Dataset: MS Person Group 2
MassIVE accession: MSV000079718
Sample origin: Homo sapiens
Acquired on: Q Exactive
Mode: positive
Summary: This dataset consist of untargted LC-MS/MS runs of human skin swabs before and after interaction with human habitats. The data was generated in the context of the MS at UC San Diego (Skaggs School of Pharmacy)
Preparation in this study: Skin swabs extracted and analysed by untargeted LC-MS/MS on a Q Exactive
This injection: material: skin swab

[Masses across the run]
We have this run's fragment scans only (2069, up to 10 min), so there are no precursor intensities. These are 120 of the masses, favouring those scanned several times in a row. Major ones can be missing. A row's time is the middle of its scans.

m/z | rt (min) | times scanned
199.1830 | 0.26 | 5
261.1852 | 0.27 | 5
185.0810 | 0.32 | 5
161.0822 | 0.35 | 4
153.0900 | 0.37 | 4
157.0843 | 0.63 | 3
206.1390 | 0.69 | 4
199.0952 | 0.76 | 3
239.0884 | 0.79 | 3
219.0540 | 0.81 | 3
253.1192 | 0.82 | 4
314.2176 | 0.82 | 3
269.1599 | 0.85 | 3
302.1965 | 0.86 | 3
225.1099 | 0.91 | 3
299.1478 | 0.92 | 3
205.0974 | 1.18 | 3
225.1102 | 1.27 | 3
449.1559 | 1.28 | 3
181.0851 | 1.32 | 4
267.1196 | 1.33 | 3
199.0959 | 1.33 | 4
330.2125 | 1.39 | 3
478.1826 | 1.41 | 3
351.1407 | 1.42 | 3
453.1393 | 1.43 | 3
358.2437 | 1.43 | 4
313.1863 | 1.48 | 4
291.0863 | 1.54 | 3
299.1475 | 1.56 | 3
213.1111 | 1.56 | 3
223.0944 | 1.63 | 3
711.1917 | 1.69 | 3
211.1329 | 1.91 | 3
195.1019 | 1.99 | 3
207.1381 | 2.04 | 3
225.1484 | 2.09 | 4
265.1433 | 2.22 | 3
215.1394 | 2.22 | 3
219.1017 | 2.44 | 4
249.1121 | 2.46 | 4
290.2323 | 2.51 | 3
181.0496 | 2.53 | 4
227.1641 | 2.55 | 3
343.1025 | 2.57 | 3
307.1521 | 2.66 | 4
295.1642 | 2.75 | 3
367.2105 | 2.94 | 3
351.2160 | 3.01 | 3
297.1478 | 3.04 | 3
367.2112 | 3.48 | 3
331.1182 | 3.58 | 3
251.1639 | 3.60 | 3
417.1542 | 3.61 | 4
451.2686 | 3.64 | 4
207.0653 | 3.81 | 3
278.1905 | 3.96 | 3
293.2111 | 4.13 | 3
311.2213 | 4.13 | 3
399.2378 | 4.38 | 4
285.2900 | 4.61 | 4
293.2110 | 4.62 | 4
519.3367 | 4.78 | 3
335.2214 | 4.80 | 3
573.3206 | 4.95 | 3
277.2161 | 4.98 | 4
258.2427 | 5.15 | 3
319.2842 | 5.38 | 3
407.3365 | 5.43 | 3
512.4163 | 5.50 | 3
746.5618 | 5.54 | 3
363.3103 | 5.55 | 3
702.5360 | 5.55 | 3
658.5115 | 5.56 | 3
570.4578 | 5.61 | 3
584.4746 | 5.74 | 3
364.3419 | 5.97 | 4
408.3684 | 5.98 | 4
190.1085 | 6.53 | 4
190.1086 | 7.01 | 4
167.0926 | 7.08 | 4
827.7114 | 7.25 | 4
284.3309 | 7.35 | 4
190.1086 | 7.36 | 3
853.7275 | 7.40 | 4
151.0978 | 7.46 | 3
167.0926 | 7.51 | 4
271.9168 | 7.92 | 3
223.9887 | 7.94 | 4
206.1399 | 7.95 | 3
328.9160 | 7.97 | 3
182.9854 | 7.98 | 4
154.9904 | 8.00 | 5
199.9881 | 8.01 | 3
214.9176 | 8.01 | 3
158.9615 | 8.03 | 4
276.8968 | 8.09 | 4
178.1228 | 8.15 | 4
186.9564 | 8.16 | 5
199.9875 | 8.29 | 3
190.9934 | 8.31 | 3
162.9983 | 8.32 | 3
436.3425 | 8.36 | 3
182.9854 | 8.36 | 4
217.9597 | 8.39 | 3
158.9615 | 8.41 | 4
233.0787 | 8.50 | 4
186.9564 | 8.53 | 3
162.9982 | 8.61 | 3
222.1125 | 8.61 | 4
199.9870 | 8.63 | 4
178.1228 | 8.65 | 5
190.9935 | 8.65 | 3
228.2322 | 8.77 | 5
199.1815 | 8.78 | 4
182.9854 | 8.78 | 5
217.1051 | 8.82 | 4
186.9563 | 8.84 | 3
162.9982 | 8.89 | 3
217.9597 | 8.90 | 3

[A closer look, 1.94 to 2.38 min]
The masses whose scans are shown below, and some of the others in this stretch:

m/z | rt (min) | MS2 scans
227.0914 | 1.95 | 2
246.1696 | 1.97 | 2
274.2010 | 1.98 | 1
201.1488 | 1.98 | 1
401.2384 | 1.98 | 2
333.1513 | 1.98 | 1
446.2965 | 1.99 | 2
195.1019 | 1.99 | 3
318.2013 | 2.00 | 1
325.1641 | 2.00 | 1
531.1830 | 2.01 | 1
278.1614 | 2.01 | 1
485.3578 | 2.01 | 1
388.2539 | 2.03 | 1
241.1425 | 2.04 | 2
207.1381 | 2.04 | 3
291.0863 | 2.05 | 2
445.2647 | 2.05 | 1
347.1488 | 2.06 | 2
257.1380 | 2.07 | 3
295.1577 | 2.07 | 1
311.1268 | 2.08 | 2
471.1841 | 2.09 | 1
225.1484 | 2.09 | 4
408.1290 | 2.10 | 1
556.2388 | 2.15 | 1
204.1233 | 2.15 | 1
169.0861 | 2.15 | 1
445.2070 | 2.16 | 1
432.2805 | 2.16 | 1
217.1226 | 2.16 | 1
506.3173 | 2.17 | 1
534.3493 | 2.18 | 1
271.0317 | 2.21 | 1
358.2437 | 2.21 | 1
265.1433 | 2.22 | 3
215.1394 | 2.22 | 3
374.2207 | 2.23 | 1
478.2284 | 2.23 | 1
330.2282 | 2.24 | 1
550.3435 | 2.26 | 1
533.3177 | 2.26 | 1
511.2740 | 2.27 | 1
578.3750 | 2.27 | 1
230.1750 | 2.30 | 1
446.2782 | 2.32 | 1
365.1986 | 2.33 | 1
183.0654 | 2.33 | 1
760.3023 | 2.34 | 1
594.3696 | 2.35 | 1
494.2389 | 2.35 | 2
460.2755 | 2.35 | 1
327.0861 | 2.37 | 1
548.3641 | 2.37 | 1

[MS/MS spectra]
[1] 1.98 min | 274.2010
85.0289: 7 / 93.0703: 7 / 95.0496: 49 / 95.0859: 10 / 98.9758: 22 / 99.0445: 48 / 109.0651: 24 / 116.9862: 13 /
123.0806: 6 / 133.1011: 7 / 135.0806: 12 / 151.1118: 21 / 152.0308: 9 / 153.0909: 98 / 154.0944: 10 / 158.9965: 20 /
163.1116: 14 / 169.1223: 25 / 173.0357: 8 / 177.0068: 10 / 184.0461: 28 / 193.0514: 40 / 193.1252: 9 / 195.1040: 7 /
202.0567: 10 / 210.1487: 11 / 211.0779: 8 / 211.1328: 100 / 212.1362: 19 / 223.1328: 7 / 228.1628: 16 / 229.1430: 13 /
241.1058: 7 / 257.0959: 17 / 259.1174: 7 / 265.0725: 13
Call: Tentative composition C14H28NO4+. A better scan would help confirm this.

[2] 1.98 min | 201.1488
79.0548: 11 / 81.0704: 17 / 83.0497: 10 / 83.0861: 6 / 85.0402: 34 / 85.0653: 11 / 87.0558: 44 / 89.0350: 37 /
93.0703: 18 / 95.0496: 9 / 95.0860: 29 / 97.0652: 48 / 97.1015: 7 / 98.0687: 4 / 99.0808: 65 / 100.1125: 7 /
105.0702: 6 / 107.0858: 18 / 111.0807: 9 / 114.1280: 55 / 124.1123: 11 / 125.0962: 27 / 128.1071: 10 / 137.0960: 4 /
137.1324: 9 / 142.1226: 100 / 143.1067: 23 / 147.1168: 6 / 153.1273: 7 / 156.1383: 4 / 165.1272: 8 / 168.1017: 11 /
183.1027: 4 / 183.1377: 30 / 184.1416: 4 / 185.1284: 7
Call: Likely formula C11H20O3 ([M+H]+, ion C11H21O3+).
Assigned peaks:
79.0548: C6H7+
81.0704: C6H9+
83.0497: C5H7O+
83.0861: C6H11+
85.0653: C5H9O+
93.0703: C7H9+
95.0496: C6H7O+
95.0860: C7H11+
97.0652: C6H9O+
97.1015: C7H13+
99.0808: C6H11O+
105.0702: C8H9+
107.0858: C8H11+
111.0807: C7H11O+ (C4H10O2 lost)
125.0962: C8H13O+ (C3H8O2 lost)
137.1324: C10H17+ (CH2O2 + H2O lost)
143.1067: C8H15O2+ (C3H6O lost)
147.1168: C11H15+ (3 H2O lost)
153.1273: C10H17O+ (CH4O2 lost)
165.1272: C11H17O+ (2 H2O lost)
183.1377: C11H19O2+ (H2O lost)

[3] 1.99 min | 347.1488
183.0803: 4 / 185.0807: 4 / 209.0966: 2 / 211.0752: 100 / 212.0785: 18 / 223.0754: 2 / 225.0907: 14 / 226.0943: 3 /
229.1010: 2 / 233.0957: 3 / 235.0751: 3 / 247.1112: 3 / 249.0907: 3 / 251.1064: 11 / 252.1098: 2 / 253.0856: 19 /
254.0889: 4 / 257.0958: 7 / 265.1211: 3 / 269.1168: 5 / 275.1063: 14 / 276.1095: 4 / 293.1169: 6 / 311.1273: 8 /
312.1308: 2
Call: Tentatively Oc1ccc2cc1-c1cc(ccc1O)CC(O)C(O)CC(O)C(O)C2 or a related isomer (C19H22O6, [M+H]+).
Ranked candidates for C19H22O6 [M+H]+:
0.35 Oc1ccc2cc1-c1cc(ccc1O)CC(O)C(O)CC(O)C(O)C2
0.11 Oc1ccc2cc1-c1cc(ccc1O)CC(O)C(O)C(O)CC(O)C2
0.54 not listed
Assigned peaks:
185.0807: C9H13O4+
211.0752: C14H11O2+
225.0907: C15H13O2+
251.1064: C17H15O2+
253.0856: C16H13O3+
257.0958: C19H13O+
269.1168: C17H17O3+ (C2H6O3 lost)
275.1063: C19H15O2+
293.1169: C19H17O3+ (3 H2O lost)
311.1273: C19H19O4+ (2 H2O lost)

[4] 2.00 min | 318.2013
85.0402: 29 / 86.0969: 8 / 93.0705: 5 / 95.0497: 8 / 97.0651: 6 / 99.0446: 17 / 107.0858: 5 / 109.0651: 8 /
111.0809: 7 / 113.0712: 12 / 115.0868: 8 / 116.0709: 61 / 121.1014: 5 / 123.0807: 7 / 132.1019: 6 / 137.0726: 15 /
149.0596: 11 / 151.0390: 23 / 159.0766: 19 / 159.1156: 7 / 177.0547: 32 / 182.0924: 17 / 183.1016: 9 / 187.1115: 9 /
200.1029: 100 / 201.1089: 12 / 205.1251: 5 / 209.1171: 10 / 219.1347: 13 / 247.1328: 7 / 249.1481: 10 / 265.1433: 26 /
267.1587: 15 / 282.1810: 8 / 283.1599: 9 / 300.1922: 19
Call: Mass differences fit H2O to 300.1922. Small ions: 159.0766 C6H11N2O3+, 132.1019 C6H14NO2+, 123.0807 C8H11O+, 121.1014 C9H13+, 116.0709 C5H10NO2+, 115.0868 C5H11N2O+, 113.0712 C5H9N2O+, 111.0809 C7H11O+, 109.0651 C7H9O+, 107.0858 C8H11+, 99.0446 C5H7O2+, 97.0651 C6H9O+, 95.0497 C6H7O+, 93.0705 C7H9+, 86.0969 C5H12N+, 85.0402 C3H5N2O+.

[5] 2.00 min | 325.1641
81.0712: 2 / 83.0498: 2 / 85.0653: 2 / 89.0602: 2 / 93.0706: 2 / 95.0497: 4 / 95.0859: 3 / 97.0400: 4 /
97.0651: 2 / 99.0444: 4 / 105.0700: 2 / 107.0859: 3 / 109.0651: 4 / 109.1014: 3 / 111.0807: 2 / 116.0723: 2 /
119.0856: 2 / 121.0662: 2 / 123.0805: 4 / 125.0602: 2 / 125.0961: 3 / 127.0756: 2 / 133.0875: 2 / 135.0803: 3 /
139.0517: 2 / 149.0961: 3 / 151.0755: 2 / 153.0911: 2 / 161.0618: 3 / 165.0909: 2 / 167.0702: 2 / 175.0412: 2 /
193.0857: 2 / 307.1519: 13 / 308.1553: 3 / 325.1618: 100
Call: Likely formula C15H26O6 ([M+Na]+, ion C15H26NaO6+).
Assigned peaks:
83.0498: C5H7O+
85.0653: C5H9O+
89.0602: C4H9O2+
93.0706: C7H9+
95.0497: C6H7O+
95.0859: C7H11+
97.0651: C6H9O+
99.0444: C5H7O2+
105.0700: C8H9+
107.0859: C8H11+
109.0651: C7H9O+
109.1014: C8H13+
111.0807: C7H11O+
119.0856: C9H11+
123.0805: C8H11O+
125.0602: C7H9O2+
125.0961: C8H13O+
127.0756: C7H11O2+
135.0803: C9H11O+
149.0961: C10H13O+
151.0755: C9H11O2+
153.0911: C9H13O2+
165.0909: C10H13O2+
167.0702: C9H11O3+
307.1519: C15H24NaO5+ (H2O lost)
325.1618: C15H26NaO6+ precursor

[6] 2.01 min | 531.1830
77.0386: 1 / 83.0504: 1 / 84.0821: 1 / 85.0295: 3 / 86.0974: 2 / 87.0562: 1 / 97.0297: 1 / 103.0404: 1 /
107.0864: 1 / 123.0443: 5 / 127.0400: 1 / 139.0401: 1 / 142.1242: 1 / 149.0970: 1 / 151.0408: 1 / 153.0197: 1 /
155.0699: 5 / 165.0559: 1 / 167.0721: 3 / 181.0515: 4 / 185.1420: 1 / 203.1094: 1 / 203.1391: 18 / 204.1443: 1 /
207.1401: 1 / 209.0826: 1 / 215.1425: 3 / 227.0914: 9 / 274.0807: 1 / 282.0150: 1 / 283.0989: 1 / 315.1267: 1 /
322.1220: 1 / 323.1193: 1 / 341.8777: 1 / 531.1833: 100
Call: Tentative composition C25H32NaO11+. Another ion of the same compound would help confirm this.

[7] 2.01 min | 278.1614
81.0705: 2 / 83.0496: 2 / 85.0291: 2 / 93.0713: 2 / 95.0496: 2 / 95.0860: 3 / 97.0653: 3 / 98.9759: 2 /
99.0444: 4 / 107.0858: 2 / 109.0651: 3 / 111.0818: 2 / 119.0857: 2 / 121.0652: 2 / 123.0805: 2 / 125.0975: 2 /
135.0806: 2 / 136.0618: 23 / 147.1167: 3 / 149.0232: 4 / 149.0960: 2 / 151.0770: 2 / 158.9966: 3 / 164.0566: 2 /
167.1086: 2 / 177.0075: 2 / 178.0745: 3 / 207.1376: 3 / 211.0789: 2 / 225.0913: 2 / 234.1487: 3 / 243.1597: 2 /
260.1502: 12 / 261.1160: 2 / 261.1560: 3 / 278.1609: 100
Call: Mass differences fit H2O to 260.1502. Tentative formulas, best first: C13H20N5O2+ 0.87. Top candidate: [M+H]+ of C13H19N5O2. Under C13H20N5O2+: peaks explained: 260.1502 C13H18N5O+, 164.0566 C6H6N5O+, 149.0960 C10H13O+, 136.0618 C5H6N5+, 135.0806 C9H11O+, 123.0805 C8H11O+, 121.0652 C8H9O+, 119.0857 C9H11+, 109.0651 C7H9O+, 107.0858 C8H11+, 99.0444 C5H7O2+, 97.0653 C6H9O+, 95.0860 C7H11+, 95.0496 C6H7O+, 85.0291 C4H5O2+, 83.0496 C5H7O+, 81.0705 C6H9+.

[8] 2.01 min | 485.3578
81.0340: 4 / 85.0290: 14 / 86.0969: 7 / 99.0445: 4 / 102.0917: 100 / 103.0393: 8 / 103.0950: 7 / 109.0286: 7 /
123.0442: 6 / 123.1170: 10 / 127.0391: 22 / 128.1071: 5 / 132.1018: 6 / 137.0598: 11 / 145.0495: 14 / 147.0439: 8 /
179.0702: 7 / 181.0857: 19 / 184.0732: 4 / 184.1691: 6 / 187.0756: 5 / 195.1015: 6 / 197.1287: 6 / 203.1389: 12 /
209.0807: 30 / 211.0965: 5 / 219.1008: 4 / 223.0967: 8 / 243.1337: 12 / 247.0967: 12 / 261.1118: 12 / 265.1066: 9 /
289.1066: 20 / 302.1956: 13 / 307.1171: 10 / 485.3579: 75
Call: Tentatively CC1(C)CC(OC(=O)CCC(=O)OC2CC(C)(C)N(CCO)C(C)(C)C2)CC(C)(C)N1CCO or a related isomer (C26H48N2O6, [M+H]+).
Ranked candidates for C26H48N2O6 [M+H]+:
0.35 CC1(C)CC(OC(=O)CCC(=O)OC2CC(C)(C)N(CCO)C(C)(C)C2)CC(C)(C)N1CCO
0.65 not listed
Assigned peaks:
81.0340: C5H5O+
85.0290: C4H5O2+
86.0969: C5H12N+
99.0445: C5H7O2+
102.0917: C5H12NO+
103.0393: C4H7O3+
109.0286: C6H5O2+
123.0442: C7H7O2+
123.1170: C9H15+
127.0391: C6H7O3+
128.1071: C7H14NO+
132.1018: C6H14NO2+
137.0598: C8H9O2+
145.0495: C6H9O4+
147.0439: C9H7O2+
179.0702: C10H11O3+
181.0857: C10H13O3+
184.1691: C11H22NO+
187.0756: C12H11O2+
195.1015: C11H15O3+
197.1287: C10H17N2O2+
203.1389: C9H19N2O3+
209.0807: C11H13O4+
211.0965: C11H15O4+
223.0967: C12H15O4+
243.1337: C11H19N2O4+
247.0967: C14H15O4+
261.1118: C15H17O4+
265.1066: C14H17O5+
302.1956: C15H28NO5+
485.3579: C26H49N2O6+ precursor

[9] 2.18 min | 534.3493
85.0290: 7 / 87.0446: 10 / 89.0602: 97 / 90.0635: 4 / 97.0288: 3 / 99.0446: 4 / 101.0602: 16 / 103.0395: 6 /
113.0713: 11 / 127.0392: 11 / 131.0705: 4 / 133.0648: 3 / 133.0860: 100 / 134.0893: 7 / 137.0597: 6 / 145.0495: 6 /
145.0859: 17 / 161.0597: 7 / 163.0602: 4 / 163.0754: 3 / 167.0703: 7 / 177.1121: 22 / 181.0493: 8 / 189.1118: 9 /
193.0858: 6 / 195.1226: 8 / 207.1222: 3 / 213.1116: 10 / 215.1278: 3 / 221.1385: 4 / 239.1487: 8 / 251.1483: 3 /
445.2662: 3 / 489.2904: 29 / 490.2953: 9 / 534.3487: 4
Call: Tentative composition C23H52NO12+.
Assigned peaks:
85.0290: C4H5O2+
87.0446: C4H7O2+
89.0602: C4H9O2+
101.0602: C5H9O2+
103.0395: C4H7O3+
127.0392: C6H7O3+
131.0705: C6H11O3+
133.0860: C6H13O3+
137.0597: C8H9O2+
145.0495: C6H9O4+
145.0859: C7H13O3+
161.0597: C10H9O2+
167.0703: C9H11O3+
177.1121: C8H17O4+
181.0493: C9H9O4+
189.1118: C9H17O4+
193.0858: C11H13O3+
195.1226: C8H19O5+
213.1116: C11H17O4+
239.1487: C10H23O6+
489.2904: C21H45O12+ (C2H7N lost)
534.3487: C23H52NO12+ precursor

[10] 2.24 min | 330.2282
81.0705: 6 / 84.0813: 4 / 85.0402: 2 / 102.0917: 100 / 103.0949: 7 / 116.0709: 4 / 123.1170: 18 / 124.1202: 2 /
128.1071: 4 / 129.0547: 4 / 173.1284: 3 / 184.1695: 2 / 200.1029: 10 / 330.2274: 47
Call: Likely formula C17H31NO5 ([M+H]+, ion C17H32NO5+). Class: Fatty Acyls.
Ranked candidates for C17H31NO5 [M+H]+:
0.20 CCOC(=O)CCC(=O)OC1CC(C)(C)N(CCO)C(C)(C)C1 (in silico)
0.03 CCOC(=O)CCC(=O)OC(C)N1C(C)(C)CC(O)CC1(C)C
0.77 not listed
Assigned peaks:
81.0705: C6H9+
102.0917: C5H12NO+
123.1170: C9H15+
129.0547: C6H9O3+
330.2274: C17H32NO5+ precursor

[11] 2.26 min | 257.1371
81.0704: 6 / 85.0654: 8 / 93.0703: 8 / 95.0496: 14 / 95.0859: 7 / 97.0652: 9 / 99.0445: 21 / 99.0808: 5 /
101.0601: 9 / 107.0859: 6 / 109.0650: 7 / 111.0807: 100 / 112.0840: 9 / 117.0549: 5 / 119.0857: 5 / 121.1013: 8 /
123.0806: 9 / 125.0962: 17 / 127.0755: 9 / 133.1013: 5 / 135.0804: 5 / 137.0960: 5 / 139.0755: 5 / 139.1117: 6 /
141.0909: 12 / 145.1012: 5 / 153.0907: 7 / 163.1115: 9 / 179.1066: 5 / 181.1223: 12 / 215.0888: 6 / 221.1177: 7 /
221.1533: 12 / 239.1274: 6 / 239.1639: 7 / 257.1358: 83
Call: Small ions: 145.1012 C11H13+, 141.0909 C8H13O2+, 139.1117 C9H15O+, 135.0804 C9H11O+, 127.0755 C7H11O2+, 125.0962 C8H13O+, 123.0806 C8H11O+, 121.1013 C9H13+, 117.0549 C5H9O3+, 111.0807 C7H11O+, 109.0650 C7H9O+, 107.0859 C8H11+, 101.0601 C5H9O2+, 99.0808 C6H11O+, 99.0445 C5H7O2+, 97.0652 C6H9O+, 95.0859 C7H11+, 95.0496 C6H7O+, 93.0703 C7H9+, 85.0654 C5H9O+, 81.0704 C6H9+.

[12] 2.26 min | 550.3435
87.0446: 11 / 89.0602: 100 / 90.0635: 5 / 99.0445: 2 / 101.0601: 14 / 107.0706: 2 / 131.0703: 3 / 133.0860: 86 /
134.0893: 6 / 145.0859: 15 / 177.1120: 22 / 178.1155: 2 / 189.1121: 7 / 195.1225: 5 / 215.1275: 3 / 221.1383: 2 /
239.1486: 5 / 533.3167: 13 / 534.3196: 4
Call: Tentatively OCCOCCOCCOCC(COCCOCCO)(COCCOCCO)COCCOCCO or a related isomer (C23H48O13, [M+NH4]+).
Assigned peaks:
87.0446: C4H7O2+
89.0602: C4H9O2+
101.0601: C5H9O2+
133.0860: C6H13O3+
145.0859: C7H13O3+
177.1120: C8H17O4+
189.1121: C9H17O4+
195.1225: C8H19O5+
239.1486: C10H23O6+
533.3167: C23H49O13+ (NH3 lost)

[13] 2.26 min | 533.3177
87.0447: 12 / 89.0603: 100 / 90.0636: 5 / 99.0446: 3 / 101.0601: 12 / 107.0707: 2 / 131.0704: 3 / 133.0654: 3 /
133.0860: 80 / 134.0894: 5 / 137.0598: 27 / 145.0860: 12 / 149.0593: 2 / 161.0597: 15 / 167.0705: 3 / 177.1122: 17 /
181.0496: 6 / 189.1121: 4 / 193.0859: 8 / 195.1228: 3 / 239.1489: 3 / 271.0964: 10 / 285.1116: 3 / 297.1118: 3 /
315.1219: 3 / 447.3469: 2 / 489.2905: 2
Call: Elutes with scan 12, and together they fit one molecule, C23H48O13, as [M+NH4]+ there and [M+H]+ here. That would make the ion C23H49O13+.
Assigned peaks:
87.0447: C4H7O2+
89.0603: C4H9O2+
101.0601: C5H9O2+
133.0860: C6H13O3+
137.0598: C8H9O2+
145.0860: C7H13O3+
161.0597: C10H9O2+
177.1122: C8H17O4+
181.0496: C9H9O4+
193.0859: C11H13O3+
271.0964: C16H15O4+

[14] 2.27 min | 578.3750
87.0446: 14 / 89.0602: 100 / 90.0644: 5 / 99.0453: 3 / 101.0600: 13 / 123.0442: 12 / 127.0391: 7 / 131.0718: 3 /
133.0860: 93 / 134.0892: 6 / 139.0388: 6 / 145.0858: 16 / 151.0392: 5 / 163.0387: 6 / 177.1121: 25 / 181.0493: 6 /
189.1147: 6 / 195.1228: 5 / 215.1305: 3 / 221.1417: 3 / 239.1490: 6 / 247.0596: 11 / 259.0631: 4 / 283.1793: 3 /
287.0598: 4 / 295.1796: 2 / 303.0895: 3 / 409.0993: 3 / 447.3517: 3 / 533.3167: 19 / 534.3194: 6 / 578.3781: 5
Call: Composition C25H56NO13+; not identified further.
Assigned peaks:
87.0446: C4H7O2+
89.0602: C4H9O2+
101.0600: C5H9O2+
123.0442: C7H7O2+
127.0391: C6H7O3+
133.0860: C6H13O3+
139.0388: C7H7O3+
145.0858: C7H13O3+
151.0392: C8H7O3+
163.0387: C9H7O3+
177.1121: C8H17O4+
181.0493: C9H9O4+
195.1228: C8H19O5+
239.1490: C10H23O6+
247.0596: C13H11O5+
533.3167: C23H49O13+ (C2H7N lost)
578.3781: C25H56NO13+ precursor

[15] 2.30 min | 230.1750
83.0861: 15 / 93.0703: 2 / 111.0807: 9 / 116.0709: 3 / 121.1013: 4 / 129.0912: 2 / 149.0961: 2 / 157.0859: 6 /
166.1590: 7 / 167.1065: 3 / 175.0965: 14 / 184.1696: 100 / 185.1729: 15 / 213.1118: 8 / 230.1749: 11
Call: Likely formula C12H23NO3 ([M+H]+, ion C12H24NO3+). Class: Carboxylic acids and derivatives.
Assigned peaks:
83.0861: C6H11+
111.0807: C7H11O+
121.1013: C9H13+
157.0859: C8H13O3+ (C4H11N lost)
166.1590: C11H20N+ (CH2O2 + H2O lost)
184.1696: C11H22NO+ (CH2O2 lost)
230.1749: C12H24NO3+ precursor

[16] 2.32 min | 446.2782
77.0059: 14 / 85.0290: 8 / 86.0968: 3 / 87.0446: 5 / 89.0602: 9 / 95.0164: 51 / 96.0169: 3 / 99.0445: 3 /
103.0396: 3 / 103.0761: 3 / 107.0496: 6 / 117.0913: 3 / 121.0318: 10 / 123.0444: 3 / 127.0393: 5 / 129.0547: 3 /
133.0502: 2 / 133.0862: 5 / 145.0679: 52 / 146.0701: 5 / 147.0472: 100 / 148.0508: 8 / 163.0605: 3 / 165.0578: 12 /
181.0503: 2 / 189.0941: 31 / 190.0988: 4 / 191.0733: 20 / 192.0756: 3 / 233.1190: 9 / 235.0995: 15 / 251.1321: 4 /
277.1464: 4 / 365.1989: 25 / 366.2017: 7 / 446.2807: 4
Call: Small ions: 133.0862 C6H13O3+, 127.0393 C6H7O3+, 107.0496 C7H7O+, 89.0602 C4H9O2+, 85.0290 C4H5O2+.

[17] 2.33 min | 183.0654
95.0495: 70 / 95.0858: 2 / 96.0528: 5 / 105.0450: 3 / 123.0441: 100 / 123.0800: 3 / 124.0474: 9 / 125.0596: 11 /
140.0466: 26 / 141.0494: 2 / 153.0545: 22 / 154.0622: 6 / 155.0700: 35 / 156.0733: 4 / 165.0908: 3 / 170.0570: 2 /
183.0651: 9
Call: Likely formula C9H10O4 ([M+H]+, ion C9H11O4+).
Ranked candidates for C9H10O4 [M+H]+:
0.29 Syringaldehyde, COc1cc(C=O)cc(OC)c1O
0.03 5-hydroxy-2,4-dimethoxybenzaldehyde, COc1cc(OC)c(C=O)cc1O
0.03 4-hydroxy-2,5-dimethoxybenzaldehyde, COc1cc(C=O)c(OC)cc1O
0.65 not listed
Assigned peaks:
95.0495: C6H7O+ (C3H4O3 lost)
123.0441: C7H7O2+ (C2H4O2 lost)
125.0596: C7H9O2+ (C2H2O2 lost)
140.0466: C7H8O3+•
153.0545: C8H9O3+ (CH2O lost)
155.0700: C8H11O3+ (CO lost)
183.0651: C9H11O4+ precursor

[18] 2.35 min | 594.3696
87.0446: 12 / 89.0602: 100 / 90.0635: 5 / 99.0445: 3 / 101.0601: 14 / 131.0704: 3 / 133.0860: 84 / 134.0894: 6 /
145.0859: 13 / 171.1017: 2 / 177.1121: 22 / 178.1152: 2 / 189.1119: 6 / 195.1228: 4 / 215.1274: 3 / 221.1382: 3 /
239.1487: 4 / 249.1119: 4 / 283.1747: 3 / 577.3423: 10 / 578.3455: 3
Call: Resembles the [M+NH4]+ spectrum of dodecaethylene glycol (OCCOCCOCCOCCOCCOCCOCCOCCOCCOCCOCCOCCO, m/z 564.3590); the precursor differs by +CH2O. Ion C25H56NO14+, neutral C25H52O14. The link is tentative.
Assigned peaks:
87.0446: C4H7O2+
89.0602: C4H9O2+
131.0704: C6H11O3+
133.0860: C6H13O3+
177.1121: C8H17O4+
221.1382: C10H21O5+
577.3423: C25H53O14+ (NH3 lost)

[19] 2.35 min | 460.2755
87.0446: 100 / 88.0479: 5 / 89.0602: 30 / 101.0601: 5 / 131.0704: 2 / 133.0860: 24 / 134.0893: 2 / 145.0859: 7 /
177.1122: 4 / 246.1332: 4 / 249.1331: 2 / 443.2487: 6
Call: Likely formula C19H38O11 ([M+NH4]+, ion C19H42NO11+).
Assigned peaks:
87.0446: C4H7O2+
89.0602: C4H9O2+
101.0601: C5H9O2+
133.0860: C6H13O3+
145.0859: C7H13O3+
177.1122: C8H17O4+
246.1332: C11H20NO5+
443.2487: C19H39O11+ (NH3 lost)

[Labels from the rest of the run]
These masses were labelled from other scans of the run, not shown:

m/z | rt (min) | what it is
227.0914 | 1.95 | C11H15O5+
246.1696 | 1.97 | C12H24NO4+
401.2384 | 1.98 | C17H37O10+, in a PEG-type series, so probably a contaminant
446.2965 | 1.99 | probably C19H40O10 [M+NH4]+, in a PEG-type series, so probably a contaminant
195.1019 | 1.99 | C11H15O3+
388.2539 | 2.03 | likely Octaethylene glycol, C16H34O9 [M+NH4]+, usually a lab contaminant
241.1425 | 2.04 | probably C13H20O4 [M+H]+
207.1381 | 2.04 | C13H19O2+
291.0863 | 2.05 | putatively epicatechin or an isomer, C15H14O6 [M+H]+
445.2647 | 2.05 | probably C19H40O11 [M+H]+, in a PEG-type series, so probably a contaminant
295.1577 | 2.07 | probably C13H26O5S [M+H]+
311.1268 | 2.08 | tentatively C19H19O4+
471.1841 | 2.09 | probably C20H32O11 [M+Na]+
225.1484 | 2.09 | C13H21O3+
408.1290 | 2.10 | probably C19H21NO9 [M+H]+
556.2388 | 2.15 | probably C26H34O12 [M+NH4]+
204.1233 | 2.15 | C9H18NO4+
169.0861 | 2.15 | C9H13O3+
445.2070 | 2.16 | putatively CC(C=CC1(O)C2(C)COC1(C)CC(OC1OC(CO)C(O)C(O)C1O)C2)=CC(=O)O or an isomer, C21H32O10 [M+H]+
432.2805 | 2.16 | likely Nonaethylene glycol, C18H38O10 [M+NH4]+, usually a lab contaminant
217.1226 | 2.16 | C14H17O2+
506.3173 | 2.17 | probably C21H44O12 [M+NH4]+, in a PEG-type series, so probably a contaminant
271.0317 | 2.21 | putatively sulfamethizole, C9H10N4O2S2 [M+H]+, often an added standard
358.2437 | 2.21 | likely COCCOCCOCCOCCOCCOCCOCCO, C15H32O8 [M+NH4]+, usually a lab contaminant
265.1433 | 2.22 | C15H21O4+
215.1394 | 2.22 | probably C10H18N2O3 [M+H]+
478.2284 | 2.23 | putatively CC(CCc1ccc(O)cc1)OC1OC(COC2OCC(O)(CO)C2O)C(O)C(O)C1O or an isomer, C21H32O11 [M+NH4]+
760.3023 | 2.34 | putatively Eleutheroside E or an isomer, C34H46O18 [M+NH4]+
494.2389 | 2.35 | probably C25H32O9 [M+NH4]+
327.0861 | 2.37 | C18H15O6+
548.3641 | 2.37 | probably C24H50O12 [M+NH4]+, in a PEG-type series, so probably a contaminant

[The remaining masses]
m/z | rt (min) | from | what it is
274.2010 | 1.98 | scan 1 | tentatively C14H28NO4+
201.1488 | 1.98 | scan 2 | probably C11H20O3 [M+H]+
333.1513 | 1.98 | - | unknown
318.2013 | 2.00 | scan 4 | unknown
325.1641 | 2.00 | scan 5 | probably C15H26O6 [M+Na]+
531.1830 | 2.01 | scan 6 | tentatively C25H32NaO11+
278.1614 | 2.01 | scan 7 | unknown
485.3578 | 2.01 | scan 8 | tentatively CC1(C)CC(OC(=O)CCC(=O)OC2CC(C)(C)N(CCO)C(C)(C)C2)CC(C)(C)N1CCO or an isomer, C26H48N2O6 [M+H]+, usually a lab contaminant
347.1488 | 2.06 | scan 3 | tentatively Oc1ccc2cc1-c1cc(ccc1O)CC(O)C(O)CC(O)C(O)C2 or an isomer, C19H22O6 [M+H]+
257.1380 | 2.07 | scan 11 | unknown
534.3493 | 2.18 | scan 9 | tentatively C23H52NO12+, in a PEG-type series, so probably a contaminant
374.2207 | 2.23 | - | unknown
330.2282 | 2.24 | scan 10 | probably C17H31NO5 [M+H]+
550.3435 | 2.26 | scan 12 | tentatively OCCOCCOCCOCC(COCCOCCO)(COCCOCCO)COCCOCCO or an isomer, C23H48O13 [M+NH4]+, usually a lab contaminant
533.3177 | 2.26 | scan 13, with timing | probably [M+H]+ of the molecule that gives 550.3435 (tentatively OCCOCCOCCOCC(COCCOCCO)(COCCOCCO)COCCOCCO or an isomer), usually a lab contaminant
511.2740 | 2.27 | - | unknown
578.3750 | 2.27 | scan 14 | C25H56NO13+, in a PEG-type series, so probably a contaminant
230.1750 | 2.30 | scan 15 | probably C12H23NO3 [M+H]+
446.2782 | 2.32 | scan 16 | unknown
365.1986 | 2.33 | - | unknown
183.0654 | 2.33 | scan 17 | probably C9H10O4 [M+H]+
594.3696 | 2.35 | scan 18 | probably C25H52O14 [M+NH4]+, in a PEG-type series, so probably a contaminant
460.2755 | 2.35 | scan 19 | probably C19H38O11 [M+NH4]+

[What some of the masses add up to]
- At 2.26 min, 2 masses probably come from one molecule, tentatively OCCOCCOCCOCC(COCCOCCO)(COCCOCCO)COCCOCCO or an isomer (C23H48O13), usually a lab contaminant: 550.3435 [M+NH4]+ and 533.3177 [M+H]+.